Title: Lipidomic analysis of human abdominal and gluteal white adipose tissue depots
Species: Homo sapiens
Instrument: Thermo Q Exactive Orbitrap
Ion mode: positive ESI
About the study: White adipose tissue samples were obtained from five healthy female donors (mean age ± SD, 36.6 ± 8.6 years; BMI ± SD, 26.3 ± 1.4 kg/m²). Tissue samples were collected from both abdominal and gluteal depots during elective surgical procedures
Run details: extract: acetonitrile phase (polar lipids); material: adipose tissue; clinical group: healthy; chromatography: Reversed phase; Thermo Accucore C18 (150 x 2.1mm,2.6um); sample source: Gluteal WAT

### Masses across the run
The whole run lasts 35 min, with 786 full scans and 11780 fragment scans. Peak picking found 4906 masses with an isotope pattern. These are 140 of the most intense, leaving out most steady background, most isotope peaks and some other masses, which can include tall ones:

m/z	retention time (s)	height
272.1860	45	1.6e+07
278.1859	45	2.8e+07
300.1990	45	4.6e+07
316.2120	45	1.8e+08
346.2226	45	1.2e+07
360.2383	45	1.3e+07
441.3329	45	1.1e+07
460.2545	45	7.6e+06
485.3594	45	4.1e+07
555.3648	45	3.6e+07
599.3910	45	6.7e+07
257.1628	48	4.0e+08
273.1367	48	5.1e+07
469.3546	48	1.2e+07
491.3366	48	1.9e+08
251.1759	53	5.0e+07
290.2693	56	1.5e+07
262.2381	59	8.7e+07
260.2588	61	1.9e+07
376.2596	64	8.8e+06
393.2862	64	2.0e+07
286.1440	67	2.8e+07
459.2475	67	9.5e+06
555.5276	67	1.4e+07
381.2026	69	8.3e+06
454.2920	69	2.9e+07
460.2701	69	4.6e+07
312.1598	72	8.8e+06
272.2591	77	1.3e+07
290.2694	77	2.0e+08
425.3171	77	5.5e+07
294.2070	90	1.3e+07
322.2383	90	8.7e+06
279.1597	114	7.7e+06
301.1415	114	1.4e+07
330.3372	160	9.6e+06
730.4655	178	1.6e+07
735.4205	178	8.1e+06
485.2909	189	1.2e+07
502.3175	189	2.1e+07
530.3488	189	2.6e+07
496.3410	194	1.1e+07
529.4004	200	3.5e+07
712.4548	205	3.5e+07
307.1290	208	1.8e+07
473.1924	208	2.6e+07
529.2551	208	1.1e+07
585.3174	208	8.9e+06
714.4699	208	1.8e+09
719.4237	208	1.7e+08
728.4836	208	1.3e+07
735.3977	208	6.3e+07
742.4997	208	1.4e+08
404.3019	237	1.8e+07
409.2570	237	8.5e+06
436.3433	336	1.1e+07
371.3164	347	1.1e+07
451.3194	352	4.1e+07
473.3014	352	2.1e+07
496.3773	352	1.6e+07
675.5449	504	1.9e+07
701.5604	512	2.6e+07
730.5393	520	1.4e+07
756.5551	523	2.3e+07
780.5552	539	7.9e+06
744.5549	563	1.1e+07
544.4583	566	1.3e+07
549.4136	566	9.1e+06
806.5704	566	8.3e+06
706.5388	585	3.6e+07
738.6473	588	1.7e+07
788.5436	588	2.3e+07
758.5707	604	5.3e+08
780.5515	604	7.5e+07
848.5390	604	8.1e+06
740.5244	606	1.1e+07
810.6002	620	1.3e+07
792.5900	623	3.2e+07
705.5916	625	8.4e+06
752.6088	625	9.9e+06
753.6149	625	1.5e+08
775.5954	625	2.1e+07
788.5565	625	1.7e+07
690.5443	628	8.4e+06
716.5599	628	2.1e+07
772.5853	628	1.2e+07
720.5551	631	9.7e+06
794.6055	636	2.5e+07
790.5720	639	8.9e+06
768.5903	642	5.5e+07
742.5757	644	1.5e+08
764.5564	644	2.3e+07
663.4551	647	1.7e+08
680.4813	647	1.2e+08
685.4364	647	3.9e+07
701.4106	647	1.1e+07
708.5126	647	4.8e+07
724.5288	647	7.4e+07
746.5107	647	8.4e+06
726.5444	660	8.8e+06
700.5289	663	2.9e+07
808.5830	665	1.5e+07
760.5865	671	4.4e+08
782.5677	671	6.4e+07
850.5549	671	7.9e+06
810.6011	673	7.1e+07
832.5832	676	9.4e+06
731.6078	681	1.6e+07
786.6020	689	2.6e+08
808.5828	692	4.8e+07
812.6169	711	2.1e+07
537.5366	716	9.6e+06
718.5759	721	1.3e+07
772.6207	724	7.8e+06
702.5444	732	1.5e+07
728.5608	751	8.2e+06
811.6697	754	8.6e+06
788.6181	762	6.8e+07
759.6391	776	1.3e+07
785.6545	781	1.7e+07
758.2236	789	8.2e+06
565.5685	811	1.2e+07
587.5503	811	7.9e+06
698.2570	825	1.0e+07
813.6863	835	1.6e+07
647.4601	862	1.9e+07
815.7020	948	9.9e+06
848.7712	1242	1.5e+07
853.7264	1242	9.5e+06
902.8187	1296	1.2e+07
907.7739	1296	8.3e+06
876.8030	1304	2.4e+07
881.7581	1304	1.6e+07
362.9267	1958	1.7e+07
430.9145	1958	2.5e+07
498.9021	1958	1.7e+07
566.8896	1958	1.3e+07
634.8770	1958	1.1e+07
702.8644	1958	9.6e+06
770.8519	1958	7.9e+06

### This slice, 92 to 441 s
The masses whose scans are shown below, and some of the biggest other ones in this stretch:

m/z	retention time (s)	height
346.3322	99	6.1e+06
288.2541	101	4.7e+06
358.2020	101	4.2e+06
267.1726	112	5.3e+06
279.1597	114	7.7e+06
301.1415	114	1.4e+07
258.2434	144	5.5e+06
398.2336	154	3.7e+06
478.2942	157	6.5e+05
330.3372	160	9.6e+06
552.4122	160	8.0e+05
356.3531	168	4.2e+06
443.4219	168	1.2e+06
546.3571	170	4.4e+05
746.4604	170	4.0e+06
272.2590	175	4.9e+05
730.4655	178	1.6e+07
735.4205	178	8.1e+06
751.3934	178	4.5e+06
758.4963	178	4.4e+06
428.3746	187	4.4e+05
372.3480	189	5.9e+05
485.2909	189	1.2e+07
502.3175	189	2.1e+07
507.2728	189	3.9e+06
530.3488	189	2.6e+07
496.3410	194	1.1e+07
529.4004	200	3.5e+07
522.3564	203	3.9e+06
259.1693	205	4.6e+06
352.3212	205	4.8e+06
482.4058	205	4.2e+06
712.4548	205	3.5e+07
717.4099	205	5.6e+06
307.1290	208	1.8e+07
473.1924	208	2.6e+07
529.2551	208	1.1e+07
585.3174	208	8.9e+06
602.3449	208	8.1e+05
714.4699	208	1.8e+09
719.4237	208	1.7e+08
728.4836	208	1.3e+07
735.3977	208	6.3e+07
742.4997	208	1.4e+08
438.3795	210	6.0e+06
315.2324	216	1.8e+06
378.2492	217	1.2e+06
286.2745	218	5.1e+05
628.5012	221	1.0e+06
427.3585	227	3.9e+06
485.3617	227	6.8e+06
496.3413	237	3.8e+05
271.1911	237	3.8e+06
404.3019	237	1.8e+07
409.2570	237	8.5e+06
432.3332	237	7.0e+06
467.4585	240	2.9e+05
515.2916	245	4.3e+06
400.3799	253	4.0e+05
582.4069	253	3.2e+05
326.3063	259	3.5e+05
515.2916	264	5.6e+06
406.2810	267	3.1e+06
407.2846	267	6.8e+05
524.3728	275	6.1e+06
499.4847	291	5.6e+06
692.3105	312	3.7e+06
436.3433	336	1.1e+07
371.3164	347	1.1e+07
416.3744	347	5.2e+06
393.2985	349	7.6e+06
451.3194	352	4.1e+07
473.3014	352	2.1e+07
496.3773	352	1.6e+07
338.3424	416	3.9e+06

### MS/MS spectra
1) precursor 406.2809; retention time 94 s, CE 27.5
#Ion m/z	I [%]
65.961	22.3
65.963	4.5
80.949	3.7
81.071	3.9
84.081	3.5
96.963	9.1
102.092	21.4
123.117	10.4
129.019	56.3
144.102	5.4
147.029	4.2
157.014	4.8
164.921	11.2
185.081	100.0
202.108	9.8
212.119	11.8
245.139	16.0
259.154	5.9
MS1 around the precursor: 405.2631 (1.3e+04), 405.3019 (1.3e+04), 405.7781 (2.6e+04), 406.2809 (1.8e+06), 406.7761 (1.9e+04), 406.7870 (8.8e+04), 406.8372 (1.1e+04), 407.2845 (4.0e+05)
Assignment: Composition C20H40NO7+; not identified further. Confidence 0.99. Likely class: Carboxylic acids and derivatives.
Fragment ions: 259.154 = C13H23O5+; 245.139 = C12H21O5+; 202.108 = C9H16NO4+; 185.081 = C9H13O4+; 157.014 = C6H5O5+; 147.029 = C5H7O5+; 129.019 = C5H5O4+; 123.117 = C9H15+

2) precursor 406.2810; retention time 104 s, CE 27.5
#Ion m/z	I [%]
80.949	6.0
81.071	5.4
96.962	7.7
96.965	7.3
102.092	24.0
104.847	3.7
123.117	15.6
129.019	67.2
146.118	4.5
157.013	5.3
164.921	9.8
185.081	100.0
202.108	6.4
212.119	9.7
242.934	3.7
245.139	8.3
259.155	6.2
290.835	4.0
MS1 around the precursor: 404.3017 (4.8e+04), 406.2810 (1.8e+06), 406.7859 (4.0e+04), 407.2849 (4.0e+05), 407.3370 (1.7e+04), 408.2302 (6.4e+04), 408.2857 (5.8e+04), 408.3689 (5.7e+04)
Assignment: Composition C20H40NO7+; not identified further. Confidence 0.99. Likely class: Carboxylic acids and derivatives.
Fragment ions: 259.155 = C13H23O5+; 245.139 = C12H21O5+; 202.108 = C9H16NO4+; 185.081 = C9H13O4+; 157.013 = C6H5O5+; 129.019 = C5H5O4+; 123.117 = C9H15+; 81.071 = C6H9+

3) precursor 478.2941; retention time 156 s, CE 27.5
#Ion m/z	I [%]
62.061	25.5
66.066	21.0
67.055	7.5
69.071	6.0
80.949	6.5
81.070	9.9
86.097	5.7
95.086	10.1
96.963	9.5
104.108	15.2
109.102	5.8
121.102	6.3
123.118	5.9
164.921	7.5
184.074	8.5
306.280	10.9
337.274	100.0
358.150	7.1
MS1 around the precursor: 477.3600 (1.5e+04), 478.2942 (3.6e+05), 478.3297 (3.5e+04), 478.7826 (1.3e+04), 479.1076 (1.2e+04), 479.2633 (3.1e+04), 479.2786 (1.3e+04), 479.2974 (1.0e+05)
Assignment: Composition C23H45NO7P+; not identified further. Confidence 0.99. Likely class: Glycerophospholipids.
Fragment ions: 337.274 = C21H37O3+; 306.280 = C20H36NO+; 184.074 = C5H15NO4P+; 123.118 = C9H15+; 121.102 = C9H13+; 109.102 = C8H13+; 104.108 = C5H14NO+; 95.086 = C7H11+; 86.097 = C5H12N+; 81.070 = C6H9+; 69.071 = C5H9+; 67.055 = C5H7+; 62.061 = C2H8NO+

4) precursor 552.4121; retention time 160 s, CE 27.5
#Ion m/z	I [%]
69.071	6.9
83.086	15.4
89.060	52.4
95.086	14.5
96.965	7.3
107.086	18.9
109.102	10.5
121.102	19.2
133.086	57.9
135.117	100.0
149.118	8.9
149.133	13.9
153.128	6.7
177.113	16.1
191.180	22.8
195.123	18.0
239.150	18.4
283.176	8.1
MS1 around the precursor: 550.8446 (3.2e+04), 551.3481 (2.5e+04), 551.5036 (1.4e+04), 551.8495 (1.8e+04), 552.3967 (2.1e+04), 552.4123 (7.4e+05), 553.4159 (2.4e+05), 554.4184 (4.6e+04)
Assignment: Tentative composition C28H58NO9+. Confidence 0.64.
Fragment ions: 283.176 = C12H27O7+; 239.150 = C10H23O6+; 195.123 = C8H19O5+; 191.180 = C14H23+; 177.113 = C8H17O4+; 153.128 = C10H17O+; 149.133 = C11H17+; 149.118 = C7H17O3+; 135.117 = C10H15+; 133.086 = C6H13O3+; 121.102 = C9H13+; 109.102 = C8H13+; 107.086 = C8H11+; 95.086 = C7H11+; 89.060 = C4H9O2+; 83.086 = C6H11+; 69.071 = C5H9+

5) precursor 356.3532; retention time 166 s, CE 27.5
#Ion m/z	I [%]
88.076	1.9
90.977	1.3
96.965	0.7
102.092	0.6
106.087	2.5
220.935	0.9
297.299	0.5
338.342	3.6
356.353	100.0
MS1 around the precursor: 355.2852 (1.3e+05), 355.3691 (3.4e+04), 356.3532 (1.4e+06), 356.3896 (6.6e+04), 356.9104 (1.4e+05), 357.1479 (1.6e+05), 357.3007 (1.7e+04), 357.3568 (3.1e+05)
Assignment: Composition C22H46NO2+; not identified further. Confidence 1.00.
Fragment ions: 356.353 = precursor; 338.342 = C22H44NO+; 106.087 = C4H12NO2+; 102.092 = C5H12NO+; 88.076 = C4H10NO+
Ranked candidates: n-oleyldiethanolamine, CCCCCCCCC=CCCCCCCCCN(CCO)CCO as [M+H]+ 0.49; 16-cyclohexylhexadecanoic acid, O=C(O)CCCCCCCCCCCCCCCC1CCCCC1 as [M+NH4]+ 0.14; none of these 0.37

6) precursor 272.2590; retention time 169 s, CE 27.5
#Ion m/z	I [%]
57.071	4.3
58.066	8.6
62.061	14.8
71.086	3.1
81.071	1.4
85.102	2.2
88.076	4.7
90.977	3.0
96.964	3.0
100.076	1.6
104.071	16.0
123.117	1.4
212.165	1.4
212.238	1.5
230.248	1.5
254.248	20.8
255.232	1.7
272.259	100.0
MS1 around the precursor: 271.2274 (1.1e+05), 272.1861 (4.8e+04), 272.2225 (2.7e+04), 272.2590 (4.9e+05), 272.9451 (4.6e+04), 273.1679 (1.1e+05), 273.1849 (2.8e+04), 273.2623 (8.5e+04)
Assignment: N-acylethanolamine; NAE 14:0; C16H33NO2; [M+H]+.
Fragment ions: 272.259 = precursor; 255.232 = C16H31O2+; 254.248 = C16H32NO+; 230.248 = C14H32NO+; 212.238 = C14H30N+; 123.117 = C9H15+; 104.071 = C4H10NO2+; 100.076 = C5H10NO+; 88.076 = C4H10NO+; 85.102 = C6H13+; 81.071 = C6H9+; 71.086 = C5H11+; 62.061 = C2H8NO+; 58.066 = C3H8N+; 57.071 = C4H9+

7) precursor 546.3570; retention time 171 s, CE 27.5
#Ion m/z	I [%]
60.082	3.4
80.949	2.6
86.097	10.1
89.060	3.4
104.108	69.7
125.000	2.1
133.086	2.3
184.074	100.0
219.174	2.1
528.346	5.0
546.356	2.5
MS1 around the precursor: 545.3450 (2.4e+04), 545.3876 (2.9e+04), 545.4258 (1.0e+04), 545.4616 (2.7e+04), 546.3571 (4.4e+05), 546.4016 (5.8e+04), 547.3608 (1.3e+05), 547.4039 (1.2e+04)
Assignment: Level 3: LPC 20:3 | C28H52NO7P | [M+H]+.
Fragment ions: 546.356 = precursor; 528.346 = C28H51NO6P+; 184.074 = C5H15NO4P+; 104.108 = C5H14NO+; 86.097 = C5H12N+

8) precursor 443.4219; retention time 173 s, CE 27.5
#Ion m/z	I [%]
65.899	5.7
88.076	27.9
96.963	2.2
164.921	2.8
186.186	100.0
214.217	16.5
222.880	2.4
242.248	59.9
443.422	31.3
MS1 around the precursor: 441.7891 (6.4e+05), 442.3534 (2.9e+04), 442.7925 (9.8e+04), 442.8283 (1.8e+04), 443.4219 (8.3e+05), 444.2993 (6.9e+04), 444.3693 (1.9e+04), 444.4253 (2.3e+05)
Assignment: Ion C26H55N2O3+; neutral C26H54N2O3, RDBE 1; structure open.
Fragment ions: 443.422 = precursor; 242.248 = C15H32NO+; 214.217 = C13H28NO+; 186.186 = C11H24NO+; 88.076 = C4H10NO+

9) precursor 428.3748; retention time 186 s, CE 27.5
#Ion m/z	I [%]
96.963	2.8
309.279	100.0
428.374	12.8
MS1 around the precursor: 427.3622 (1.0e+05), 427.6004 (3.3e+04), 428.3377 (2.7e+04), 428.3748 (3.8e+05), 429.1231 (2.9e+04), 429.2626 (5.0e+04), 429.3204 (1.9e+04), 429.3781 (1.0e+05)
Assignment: Composition C25H50NO4+; not identified further. Confidence 0.99.
Fragment ions: 428.374 = precursor; 309.279 = C20H37O2+

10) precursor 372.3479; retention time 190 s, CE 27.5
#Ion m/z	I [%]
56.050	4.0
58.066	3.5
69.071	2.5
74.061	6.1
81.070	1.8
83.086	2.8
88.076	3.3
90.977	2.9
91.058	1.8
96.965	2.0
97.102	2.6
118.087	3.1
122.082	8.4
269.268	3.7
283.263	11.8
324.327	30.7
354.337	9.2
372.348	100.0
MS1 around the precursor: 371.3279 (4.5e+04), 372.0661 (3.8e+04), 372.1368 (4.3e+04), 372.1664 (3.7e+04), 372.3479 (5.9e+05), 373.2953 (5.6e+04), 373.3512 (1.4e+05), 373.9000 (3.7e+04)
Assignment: C22H46NO3+; most likely C22H45NO3 as [M+H]+. No structure assigned. Confidence 0.92. Likely class: Fatty Acyls. A better scan would help confirm this.
Fragment ions: 372.348 = precursor; 324.327 = C21H42NO+; 283.263 = C18H35O2+; 122.082 = C4H12NO3+; 118.087 = C5H12NO2+; 97.102 = C7H13+; 88.076 = C4H10NO+; 83.086 = C6H11+; 81.070 = C6H9+; 74.061 = C3H8NO+; 69.071 = C5H9+; 58.066 = C3H8N+; 56.050 = C3H6N+

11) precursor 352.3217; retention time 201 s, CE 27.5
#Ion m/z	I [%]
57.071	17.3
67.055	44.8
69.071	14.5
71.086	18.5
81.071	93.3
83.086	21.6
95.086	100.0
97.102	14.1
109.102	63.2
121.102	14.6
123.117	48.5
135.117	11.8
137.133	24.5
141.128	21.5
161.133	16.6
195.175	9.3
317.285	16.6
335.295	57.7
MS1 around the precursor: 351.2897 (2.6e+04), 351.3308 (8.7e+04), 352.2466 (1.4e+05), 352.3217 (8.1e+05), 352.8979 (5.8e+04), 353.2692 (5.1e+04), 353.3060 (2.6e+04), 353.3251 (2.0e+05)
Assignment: Composition C22H42NO2+; not identified further. Confidence 1.00. Likely class: Fatty Acyls.
Fragment ions: 335.295 = C22H39O2+; 317.285 = C22H37O+; 195.175 = C13H23O+; 161.133 = C12H17+; 141.128 = C9H17O+; 137.133 = C10H17+; 135.117 = C10H15+; 123.117 = C9H15+; 121.102 = C9H13+; 109.102 = C8H13+; 97.102 = C7H13+; 95.086 = C7H11+; 83.086 = C6H11+; 81.071 = C6H9+; 71.086 = C5H11+; 69.071 = C5H9+; 67.055 = C5H7+; 57.071 = C4H9+

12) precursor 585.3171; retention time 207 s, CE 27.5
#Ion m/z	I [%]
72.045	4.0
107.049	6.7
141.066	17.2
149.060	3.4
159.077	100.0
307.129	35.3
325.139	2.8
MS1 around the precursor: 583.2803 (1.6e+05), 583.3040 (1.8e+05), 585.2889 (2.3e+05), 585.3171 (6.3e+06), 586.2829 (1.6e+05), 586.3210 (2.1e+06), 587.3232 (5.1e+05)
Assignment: [M+H]+ of C32H44N2O8, probably CC(C)(C)c1cc(CCC(=O)OCCNC(=O)C(=O)NCCOC(=O)CCc2ccc(O)c(C(C)(C)C)c2)ccc1O. Confidence 0.72. Likely class: Carboxylic acids and derivatives.
Fragment ions: 307.129 = C15H19N2O5+; 159.077 = C6H11N2O3+; 141.066 = C6H9N2O2+; 107.049 = C7H7O+ hydroxybenzyl
Ranked candidates for C32H44N2O8 [M+H]+: CC(C)(C)c1cc(CCC(=O)OCCNC(=O)C(=O)NCCOC(=O)CCc2ccc(O)c(C(C)(C)C)c2)ccc1O 0.72; none of these 0.28

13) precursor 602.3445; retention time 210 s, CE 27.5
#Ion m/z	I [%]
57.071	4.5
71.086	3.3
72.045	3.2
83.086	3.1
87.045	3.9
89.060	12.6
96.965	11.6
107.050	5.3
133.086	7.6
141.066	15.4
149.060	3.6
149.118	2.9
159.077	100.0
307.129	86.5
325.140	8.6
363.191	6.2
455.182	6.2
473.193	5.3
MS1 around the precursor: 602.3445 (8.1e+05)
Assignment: Appears at about the same time as scan 12, and the two masses fit one molecule, C32H44N2O8, as [M+H]+ there and [M+NH4]+ here. That would make the ion C32H48N3O8+.
Fragment ions: 473.193 = C24H29N2O8+; 325.140 = C15H21N2O6+; 307.129 = C15H19N2O5+; 159.077 = C6H11N2O3+; 141.066 = C6H9N2O2+; 107.050 = C7H7O+; 57.071 = C4H9+

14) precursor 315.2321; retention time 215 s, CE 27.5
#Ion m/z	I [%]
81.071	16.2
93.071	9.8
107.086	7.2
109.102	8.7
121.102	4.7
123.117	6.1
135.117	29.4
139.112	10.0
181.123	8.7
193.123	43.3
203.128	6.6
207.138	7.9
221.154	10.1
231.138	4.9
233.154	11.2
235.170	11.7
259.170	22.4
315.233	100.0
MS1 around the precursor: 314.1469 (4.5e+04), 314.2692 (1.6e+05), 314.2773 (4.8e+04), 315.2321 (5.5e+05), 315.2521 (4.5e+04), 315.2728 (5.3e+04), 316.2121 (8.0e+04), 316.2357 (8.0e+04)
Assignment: C21H31O2+; most likely C21H30O2 as [M+H]+. No structure assigned. Confidence 0.93.
Fragment ions: 315.233 = precursor; 259.170 = C17H23O2+; 235.170 = C15H23O2+; 233.154 = C15H21O2+; 231.138 = C15H19O2+; 221.154 = C14H21O2+; 207.138 = C13H19O2+; 193.123 = C12H17O2+; 181.123 = C11H17O2+; 139.112 = C9H15O+; 135.117 = C10H15+; 123.117 = C9H15+; 121.102 = C9H13+; 109.102 = C8H13+; 107.086 = C8H11+; 93.071 = C7H9+; 81.071 = C6H9+
Ranked candidates for C21H30O2 [M+H]+: delta9-Tetrahydrocannabinol, CCCCCc1cc(O)c2c(c1)OC(C)(C)C1CCC(C)=CC21 0.20; Cannabidiol, C=C(C)C1CCC(C)=CC1c1c(O)cc(CCCCC)cc1O 0.19; Isotetrahydrocannabinol, C=C(C)C1CCC2(C)CC1c1c(O)cc(CCCCC)cc1O2 0.04; C=C(C)C1CCC=C(C)C1c1c(O)cc(CCCCC)cc1O 0.04; CC=CC1CCC(C)=CC1c1c(O)cc(CCCCC)cc1O 0.04; none of these 0.49

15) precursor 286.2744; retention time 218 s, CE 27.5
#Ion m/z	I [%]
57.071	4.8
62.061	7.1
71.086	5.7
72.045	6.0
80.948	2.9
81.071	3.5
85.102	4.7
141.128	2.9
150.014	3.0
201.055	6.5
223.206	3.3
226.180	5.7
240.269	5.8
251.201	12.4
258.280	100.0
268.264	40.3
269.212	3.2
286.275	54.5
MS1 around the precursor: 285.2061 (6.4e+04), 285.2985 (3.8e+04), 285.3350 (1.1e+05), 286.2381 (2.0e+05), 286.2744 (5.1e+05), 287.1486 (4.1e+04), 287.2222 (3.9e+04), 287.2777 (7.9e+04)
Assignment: C17H36NO2+; most likely C17H35NO2 as [M+H]+. No structure assigned. Confidence 0.83.
Fragment ions: 286.275 = precursor; 268.264 = C17H34NO+; 258.280 = C16H36NO+; 240.269 = C16H34N+; 85.102 = C6H13+; 72.045 = C3H6NO+; 71.086 = C5H11+; 62.061 = C2H8NO+; 57.071 = C4H9+

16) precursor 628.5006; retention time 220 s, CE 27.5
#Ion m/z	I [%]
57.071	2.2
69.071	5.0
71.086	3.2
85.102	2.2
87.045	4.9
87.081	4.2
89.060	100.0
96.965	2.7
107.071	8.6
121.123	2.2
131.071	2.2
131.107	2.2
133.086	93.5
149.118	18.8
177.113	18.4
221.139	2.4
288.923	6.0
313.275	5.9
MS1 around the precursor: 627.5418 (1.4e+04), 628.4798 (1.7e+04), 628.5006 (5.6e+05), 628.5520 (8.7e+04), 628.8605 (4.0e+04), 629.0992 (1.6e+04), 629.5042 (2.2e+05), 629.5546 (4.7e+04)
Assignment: C32H70NO10+; most likely C32H66O10 as [M+NH4]+. No structure assigned. Confidence 0.82. Likely class: Organooxygen compounds.
Fragment ions: 313.275 = C19H37O3+; 177.113 = C8H17O4+; 149.118 = C7H17O3+; 133.086 = C6H13O3+; 107.071 = C4H11O3+; 89.060 = C4H9O2+; 87.081 = C5H11O+; 87.045 = C4H7O2+; 69.071 = C5H9+
Ranked candidates for C32H66O10 [M+NH4]+: CCCCCCCCCCCCCCOCCOCCOCCOCCOCCOCCOCCOCCOCCO 0.46; none of these 0.54

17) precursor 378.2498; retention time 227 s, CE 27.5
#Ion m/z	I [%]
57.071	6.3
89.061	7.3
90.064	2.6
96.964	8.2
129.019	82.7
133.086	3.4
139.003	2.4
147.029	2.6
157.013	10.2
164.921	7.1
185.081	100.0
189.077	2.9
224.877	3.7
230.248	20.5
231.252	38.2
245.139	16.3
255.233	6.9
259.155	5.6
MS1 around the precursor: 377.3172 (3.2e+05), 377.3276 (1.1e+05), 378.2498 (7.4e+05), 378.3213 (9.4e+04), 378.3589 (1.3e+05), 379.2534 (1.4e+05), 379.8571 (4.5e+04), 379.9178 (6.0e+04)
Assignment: Composition C18H36NO7+; not identified further. Confidence 0.92. Likely class: Carboxylic acids and derivatives.
Fragment ions: 259.155 = C13H23O5+; 255.233 = C16H31O2+; 245.139 = C12H21O5+; 230.248 = C14H32NO+; 185.081 = C9H13O4+; 157.013 = C6H5O5+; 129.019 = C5H5O4+; 89.061 = C4H9O2+; 57.071 = C4H9+

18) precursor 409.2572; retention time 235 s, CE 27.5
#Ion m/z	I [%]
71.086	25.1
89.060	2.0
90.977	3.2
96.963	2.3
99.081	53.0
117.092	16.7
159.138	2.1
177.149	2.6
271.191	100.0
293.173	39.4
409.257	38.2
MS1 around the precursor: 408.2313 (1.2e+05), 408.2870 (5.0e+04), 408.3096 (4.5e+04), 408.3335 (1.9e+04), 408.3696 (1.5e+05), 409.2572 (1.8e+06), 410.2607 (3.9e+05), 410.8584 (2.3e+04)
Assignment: [M+Na]+ of C21H38O6, probably Tricaproin (C6:0), CCCCCC(=O)OCC(COC(=O)CCCCC)OC(=O)CCCCC. Confidence 0.71. Likely class: Glycerolipids.
Fragment ions: 409.257 = precursor; 293.173 = C15H26NaO4+; 271.191 = C15H27O4+; 117.092 = C6H13O2+ (*OC(=O)CCCCC); 99.081 = C6H11O+ (*C(=O)CCCCC); 71.086 = C5H11+ (*CCCCC)
Ranked candidates for C21H38O6 [M+Na]+: Tricaproin (C6:0), CCCCCC(=O)OCC(COC(=O)CCCCC)OC(=O)CCCCC 0.71; 2,3-bis(2-methylpentanoyloxy)propyl 2-methylpentanoate, CCCC(C)C(=O)OCC(COC(=O)C(C)CCC)OC(=O)C(C)CCC 0.04; 2,3-bis(2-ethylbutanoyloxy)propyl 2-ethylbutanoate, CCC(CC)C(=O)OCC(COC(=O)C(CC)CC)OC(=O)C(CC)CC 0.04; none of these 0.21

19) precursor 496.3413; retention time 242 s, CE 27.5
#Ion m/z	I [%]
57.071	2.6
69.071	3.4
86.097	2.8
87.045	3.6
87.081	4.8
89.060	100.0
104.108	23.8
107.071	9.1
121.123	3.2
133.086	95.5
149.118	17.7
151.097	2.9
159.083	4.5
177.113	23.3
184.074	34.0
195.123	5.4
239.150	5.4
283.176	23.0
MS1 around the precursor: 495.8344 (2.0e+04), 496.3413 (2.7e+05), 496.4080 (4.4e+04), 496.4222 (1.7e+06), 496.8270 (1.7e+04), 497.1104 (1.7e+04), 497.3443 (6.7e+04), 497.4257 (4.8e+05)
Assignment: Composition C24H51NO7P+; not identified further. Confidence 0.98. Likely class: Glycerophospholipids.
Fragment ions: 184.074 = C5H15NO4P+; 149.118 = C7H17O3+; 107.071 = C4H11O3+; 104.108 = C5H14NO+; 87.081 = C5H11O+

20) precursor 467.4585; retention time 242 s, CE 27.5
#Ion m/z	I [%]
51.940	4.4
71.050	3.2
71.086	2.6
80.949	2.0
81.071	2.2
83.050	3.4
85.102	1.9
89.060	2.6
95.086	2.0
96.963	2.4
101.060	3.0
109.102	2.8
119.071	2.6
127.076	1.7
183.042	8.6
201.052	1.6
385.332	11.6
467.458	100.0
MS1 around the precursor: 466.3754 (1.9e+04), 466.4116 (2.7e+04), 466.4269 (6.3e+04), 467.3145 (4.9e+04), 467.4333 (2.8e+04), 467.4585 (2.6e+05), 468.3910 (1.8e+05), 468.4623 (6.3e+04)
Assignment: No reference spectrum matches. Formula: undetermined. Small ions: 127.076 C7H11O2+, 119.071 C5H11O3+, 109.102 C8H13+, 101.060 C5H9O2+, 95.086 C7H11+, 89.060 C4H9O2+, 85.102 C6H13+, 83.050 C5H7O+, 81.071 C6H9+, 71.086 C5H11+, 71.050 C4H7O+. Often a marker: 89.060 (polyethylene glycol unit); isomers are possible.

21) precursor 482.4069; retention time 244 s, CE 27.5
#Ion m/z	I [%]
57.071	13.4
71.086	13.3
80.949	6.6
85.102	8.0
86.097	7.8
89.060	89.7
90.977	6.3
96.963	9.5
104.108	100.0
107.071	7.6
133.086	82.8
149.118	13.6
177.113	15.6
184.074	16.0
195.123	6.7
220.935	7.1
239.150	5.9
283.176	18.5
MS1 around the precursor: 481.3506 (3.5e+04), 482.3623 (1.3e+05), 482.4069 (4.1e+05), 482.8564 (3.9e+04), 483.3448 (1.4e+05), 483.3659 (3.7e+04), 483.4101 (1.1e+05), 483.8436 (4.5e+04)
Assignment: Tentative composition C25H56NO7+. Confidence 0.90.
Fragment ions: 283.176 = C12H27O7+; 239.150 = C10H23O6+; 195.123 = C8H19O5+; 149.118 = C7H17O3+; 107.071 = C4H11O3+; 85.102 = C6H13+; 71.086 = C5H11+; 57.071 = C4H9+

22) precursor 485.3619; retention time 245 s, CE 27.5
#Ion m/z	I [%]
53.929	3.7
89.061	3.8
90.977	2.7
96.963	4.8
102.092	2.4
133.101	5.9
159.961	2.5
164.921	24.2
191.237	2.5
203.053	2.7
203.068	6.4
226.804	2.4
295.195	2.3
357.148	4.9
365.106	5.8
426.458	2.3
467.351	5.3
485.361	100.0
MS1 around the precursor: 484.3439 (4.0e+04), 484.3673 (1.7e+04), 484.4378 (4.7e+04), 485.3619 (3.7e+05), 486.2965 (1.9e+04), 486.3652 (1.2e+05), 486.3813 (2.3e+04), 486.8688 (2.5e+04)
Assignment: Tentative composition C29H50NaO4+. A better scan would help confirm this.

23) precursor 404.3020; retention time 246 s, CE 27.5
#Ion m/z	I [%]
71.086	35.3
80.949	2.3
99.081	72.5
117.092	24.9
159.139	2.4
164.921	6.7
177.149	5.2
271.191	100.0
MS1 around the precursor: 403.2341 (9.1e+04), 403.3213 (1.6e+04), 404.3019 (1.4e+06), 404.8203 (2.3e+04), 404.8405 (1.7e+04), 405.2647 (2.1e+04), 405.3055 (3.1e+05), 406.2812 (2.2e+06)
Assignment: Elutes with scan 18, and together they fit one molecule, C21H38O6, as [M+Na]+ there and [M+NH4]+ here. Tentatively Tricaproin (C6:0), CCCCCC(=O)OCC(COC(=O)CCCCC)OC(=O)CCCCC (C21H38O6, [M+NH4]+). Confidence 0.62.
Fragment ions: 271.191 = C15H27O4+; 177.149 = C9H21O3+; 117.092 = C6H13O2+; 99.081 = C6H11O+; 71.086 = C5H11+
Ranked candidates for C21H38O6 [M+NH4]+: Tricaproin (C6:0), CCCCCC(=O)OCC(COC(=O)CCCCC)OC(=O)CCCCC 0.62; none of these 0.38

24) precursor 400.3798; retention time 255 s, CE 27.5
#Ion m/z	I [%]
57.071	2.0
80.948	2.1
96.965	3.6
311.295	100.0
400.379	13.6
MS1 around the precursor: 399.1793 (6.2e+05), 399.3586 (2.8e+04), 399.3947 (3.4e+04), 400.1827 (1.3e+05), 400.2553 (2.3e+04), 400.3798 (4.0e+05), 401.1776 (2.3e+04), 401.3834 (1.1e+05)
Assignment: Composition C24H50NO3+; not identified further. Confidence 0.96.
Fragment ions: 400.379 = precursor; 311.295 = C20H39O2+

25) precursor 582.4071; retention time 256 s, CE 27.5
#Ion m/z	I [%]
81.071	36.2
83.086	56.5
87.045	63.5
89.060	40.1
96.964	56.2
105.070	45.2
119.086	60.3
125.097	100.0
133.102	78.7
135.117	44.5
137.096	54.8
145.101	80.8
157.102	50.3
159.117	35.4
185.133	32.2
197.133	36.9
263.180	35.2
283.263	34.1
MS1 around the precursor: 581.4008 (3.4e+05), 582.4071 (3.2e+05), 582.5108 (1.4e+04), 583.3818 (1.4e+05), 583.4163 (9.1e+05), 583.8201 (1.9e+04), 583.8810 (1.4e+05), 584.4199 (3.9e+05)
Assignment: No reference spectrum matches. Formula: undetermined. Small ions: 159.117 C12H15+, 157.102 C12H13+, 145.101 C11H13+, 137.096 C9H13O+, 135.117 C10H15+, 133.102 C10H13+, 125.097 C8H13O+, 119.086 C9H11+, 105.070 C8H9+, 89.060 C4H9O2+, 87.045 C4H7O2+, 83.086 C6H11+, 81.071 C6H9+. Often a marker: 89.060 (polyethylene glycol unit); isomers are possible.

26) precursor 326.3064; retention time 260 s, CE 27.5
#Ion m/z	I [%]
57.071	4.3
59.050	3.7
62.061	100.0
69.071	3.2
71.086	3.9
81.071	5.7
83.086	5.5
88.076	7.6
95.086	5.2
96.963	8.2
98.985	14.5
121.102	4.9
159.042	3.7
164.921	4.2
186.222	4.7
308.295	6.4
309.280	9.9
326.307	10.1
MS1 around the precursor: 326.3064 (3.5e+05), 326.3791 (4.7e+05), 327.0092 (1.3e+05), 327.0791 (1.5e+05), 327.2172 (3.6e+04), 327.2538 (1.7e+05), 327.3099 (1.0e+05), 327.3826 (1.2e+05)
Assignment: Tentatively the lipid NAE 18:1 (C20H39NO2, [M+H]+). Confidence 0.55. The spectrum may be mixed.
Fragment ions: 326.307 = precursor; 309.280 = C20H37O2+; 308.295 = C20H38NO+; 186.222 = C12H28N+; 121.102 = C9H13+; 95.086 = C7H11+; 88.076 = C4H10NO+; 83.086 = C6H11+; 81.071 = C6H9+; 62.061 = C2H8NO+; 57.071 = C4H9+

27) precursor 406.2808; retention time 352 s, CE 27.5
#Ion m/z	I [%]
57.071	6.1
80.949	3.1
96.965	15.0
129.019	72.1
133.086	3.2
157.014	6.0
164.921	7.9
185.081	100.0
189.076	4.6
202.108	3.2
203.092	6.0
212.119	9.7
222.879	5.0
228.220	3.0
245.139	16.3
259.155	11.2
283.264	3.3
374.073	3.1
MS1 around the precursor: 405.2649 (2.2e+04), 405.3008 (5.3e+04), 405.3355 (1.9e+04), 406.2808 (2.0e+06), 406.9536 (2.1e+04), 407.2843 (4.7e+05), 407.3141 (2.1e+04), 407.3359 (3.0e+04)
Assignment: [M+NH4]+ of C20H36O7; a weak lead is CCCCCCOC(=O)C(O)(CC(=O)OCCCC)CC(=O)OCCCC or something close to it. Confidence 0.52. Likely class: Carboxylic acids and derivatives.
Fragment ions: 259.155 = C13H23O5+; 245.139 = C12H21O5+; 203.092 = C9H15O5+; 189.076 = C8H13O5+; 185.081 = C9H13O4+; 157.014 = C6H5O5+; 129.019 = C5H5O4+; 57.071 = C4H9+
Ranked candidates for C20H36O7 [M+NH4]+: CCCCCCOC(=O)C(O)(CC(=O)OCCCC)CC(=O)OCCCC 0.41; CCCCCCOC(=O)CC(O)(CC(=O)OCCCC)C(=O)OCCCC (in silico) 0.07; none of these 0.52

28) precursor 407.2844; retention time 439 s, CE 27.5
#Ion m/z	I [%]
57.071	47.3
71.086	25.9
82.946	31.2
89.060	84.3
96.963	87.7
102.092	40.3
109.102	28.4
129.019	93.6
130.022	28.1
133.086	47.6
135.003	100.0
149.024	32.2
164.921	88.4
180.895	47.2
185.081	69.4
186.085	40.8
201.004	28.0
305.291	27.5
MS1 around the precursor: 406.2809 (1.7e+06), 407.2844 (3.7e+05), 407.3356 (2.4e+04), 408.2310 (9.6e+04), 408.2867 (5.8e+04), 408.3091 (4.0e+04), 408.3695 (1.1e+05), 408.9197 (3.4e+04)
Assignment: Composition C20H40NO7+; not identified further. The selected precursor is its M+1 isotope peak.

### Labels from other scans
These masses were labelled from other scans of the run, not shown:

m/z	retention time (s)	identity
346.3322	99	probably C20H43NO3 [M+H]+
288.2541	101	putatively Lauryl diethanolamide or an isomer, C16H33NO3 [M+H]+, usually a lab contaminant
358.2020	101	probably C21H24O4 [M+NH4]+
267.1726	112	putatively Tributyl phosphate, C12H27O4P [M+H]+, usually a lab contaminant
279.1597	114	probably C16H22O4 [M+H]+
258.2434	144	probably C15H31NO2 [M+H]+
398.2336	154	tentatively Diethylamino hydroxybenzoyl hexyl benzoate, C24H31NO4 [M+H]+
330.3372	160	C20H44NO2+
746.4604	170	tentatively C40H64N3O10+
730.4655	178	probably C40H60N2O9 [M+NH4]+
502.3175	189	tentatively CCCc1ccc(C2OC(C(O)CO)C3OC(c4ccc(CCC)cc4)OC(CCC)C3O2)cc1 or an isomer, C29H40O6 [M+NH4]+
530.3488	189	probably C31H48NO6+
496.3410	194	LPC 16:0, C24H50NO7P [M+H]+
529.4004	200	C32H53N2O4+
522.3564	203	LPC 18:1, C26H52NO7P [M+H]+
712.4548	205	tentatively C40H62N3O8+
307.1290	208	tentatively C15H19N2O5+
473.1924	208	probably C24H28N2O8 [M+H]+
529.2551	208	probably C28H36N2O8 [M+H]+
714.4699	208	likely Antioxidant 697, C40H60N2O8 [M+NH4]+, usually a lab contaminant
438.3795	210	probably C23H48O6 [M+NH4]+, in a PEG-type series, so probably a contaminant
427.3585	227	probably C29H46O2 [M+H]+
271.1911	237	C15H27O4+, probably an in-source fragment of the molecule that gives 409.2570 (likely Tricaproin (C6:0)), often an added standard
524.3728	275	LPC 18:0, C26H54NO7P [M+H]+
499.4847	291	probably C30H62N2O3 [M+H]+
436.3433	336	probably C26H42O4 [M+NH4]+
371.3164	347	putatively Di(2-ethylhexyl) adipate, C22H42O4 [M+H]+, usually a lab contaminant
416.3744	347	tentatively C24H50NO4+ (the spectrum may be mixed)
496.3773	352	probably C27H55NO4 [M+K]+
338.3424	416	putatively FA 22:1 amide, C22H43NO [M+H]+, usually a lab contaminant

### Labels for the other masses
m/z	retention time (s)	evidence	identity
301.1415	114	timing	probably [M+Na]+ of the molecule that gives 279.1597 (C16H22O4)
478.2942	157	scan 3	C23H45NO7P+
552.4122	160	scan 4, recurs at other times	tentatively C28H58NO9+ (perhaps background, or a peak's tail)
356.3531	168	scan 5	C22H46NO2+
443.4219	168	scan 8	C26H55N2O3+
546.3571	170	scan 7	LPC 20:3, C28H52NO7P [M+H]+
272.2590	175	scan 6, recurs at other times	NAE 14:0, C16H33NO2 [M+H]+ (perhaps background, or a peak's tail)
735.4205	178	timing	probably [M+Na]+ of the molecule that gives 730.4655 (C40H60N2O9)
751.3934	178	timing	probably [M+K]+ of the molecule that gives 730.4655 (C40H60N2O9)
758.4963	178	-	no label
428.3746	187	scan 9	C25H50NO4+
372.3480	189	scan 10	probably C22H45NO3 [M+H]+
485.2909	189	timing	probably [M+H]+ of the molecule that gives 502.3175 (C29H40O6)
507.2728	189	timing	probably [M+Na]+ of the molecule that gives 502.3175 (C29H40O6)
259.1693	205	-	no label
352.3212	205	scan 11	C22H42NO2+
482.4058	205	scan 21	tentatively C25H56NO7+, in a PEG-type series, so probably a contaminant
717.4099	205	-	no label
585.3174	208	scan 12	likely CC(C)(C)c1cc(CCC(=O)OCCNC(=O)C(=O)NCCOC(=O)CCc2ccc(O)c(C(C)(C)C)c2)ccc1O, C32H44N2O8 [M+H]+, usually a lab contaminant
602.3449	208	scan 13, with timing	probably [M+NH4]+ of the molecule that gives 585.3174 (C32H44N2O8), usually a lab contaminant
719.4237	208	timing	probably [M+Na]+ of the molecule that gives 714.4699 (likely Antioxidant 697), usually a lab contaminant
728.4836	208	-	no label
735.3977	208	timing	probably [M+K]+ of the molecule that gives 714.4699 (likely Antioxidant 697), usually a lab contaminant
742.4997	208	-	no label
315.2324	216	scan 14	probably C21H30O2 [M+H]+
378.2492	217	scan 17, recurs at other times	C18H36NO7+ (perhaps background, or a peak's tail)
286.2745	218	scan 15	probably C17H35NO2 [M+H]+
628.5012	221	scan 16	probably C32H66O10 [M+NH4]+, in a PEG-type series, so probably a contaminant
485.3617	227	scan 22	tentatively C29H50NaO4+
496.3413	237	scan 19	C24H51NO7P+
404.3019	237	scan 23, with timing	probably [M+NH4]+ of the molecule that gives 409.2570 (likely Tricaproin (C6:0)), often an added standard
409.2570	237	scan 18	likely Tricaproin (C6:0), C21H38O6 [M+Na]+, often an added standard
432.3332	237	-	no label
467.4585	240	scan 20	no label
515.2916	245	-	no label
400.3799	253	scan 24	C24H50NO3+
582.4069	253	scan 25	no label
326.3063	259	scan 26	tentatively NAE 18:1, C20H39NO2 [M+H]+ (the spectrum may be mixed)
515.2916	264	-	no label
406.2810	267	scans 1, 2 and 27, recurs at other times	tentatively CCCCCCOC(=O)C(O)(CC(=O)OCCCC)CC(=O)OCCCC or an isomer, C20H36O7 [M+NH4]+, usually a lab contaminant (perhaps background, or a peak's tail)
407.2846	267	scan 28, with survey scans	probably an isotope peak of 406.2810
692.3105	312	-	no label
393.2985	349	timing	probably [M+Na]+ of the molecule that gives 371.3164 (putatively Di(2-ethylhexyl) adipate), usually a lab contaminant
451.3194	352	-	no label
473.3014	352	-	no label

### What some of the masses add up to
- At 114 s, 2 masses probably come from one molecule, C16H22O4: 279.1597 [M+H]+ and 301.1415 [M+Na]+.
- At 178 s, 3 masses probably come from one molecule, C40H60N2O9: 730.4655 [M+NH4]+, 735.4205 [M+Na]+ and 751.3934 [M+K]+.
- At 189 s, 3 masses probably come from one molecule, tentatively CCCc1ccc(C2OC(C(O)CO)C3OC(c4ccc(CCC)cc4)OC(CCC)C3O2)cc1 or an isomer (C29H40O6): 502.3175 [M+NH4]+, 485.2909 [M+H]+ and 507.2728 [M+Na]+.
- At 208 s, 2 masses probably come from one molecule, likely CC(C)(C)c1cc(CCC(=O)OCCNC(=O)C(=O)NCCOC(=O)CCc2ccc(O)c(C(C)(C)C)c2)ccc1O (C32H44N2O8), usually a lab contaminant: 585.3174 [M+H]+ and 602.3449 [M+NH4]+.
- At 208 s, 3 masses probably come from one molecule, likely Antioxidant 697 (C40H60N2O8), usually a lab contaminant: 714.4699 [M+NH4]+, 719.4237 [M+Na]+ and 735.3977 [M+K]+.
- At 237 s, 3 masses probably come from one molecule, likely Tricaproin (C6:0) (C21H38O6), often an added standard: 409.2570 [M+Na]+, 404.3019 [M+NH4]+ and 271.1911 fragment.
- At 347 s, 2 masses probably come from one molecule, putatively Di(2-ethylhexyl) adipate (C22H42O4), usually a lab contaminant: 371.3164 [M+H]+ and 393.2985 [M+Na]+.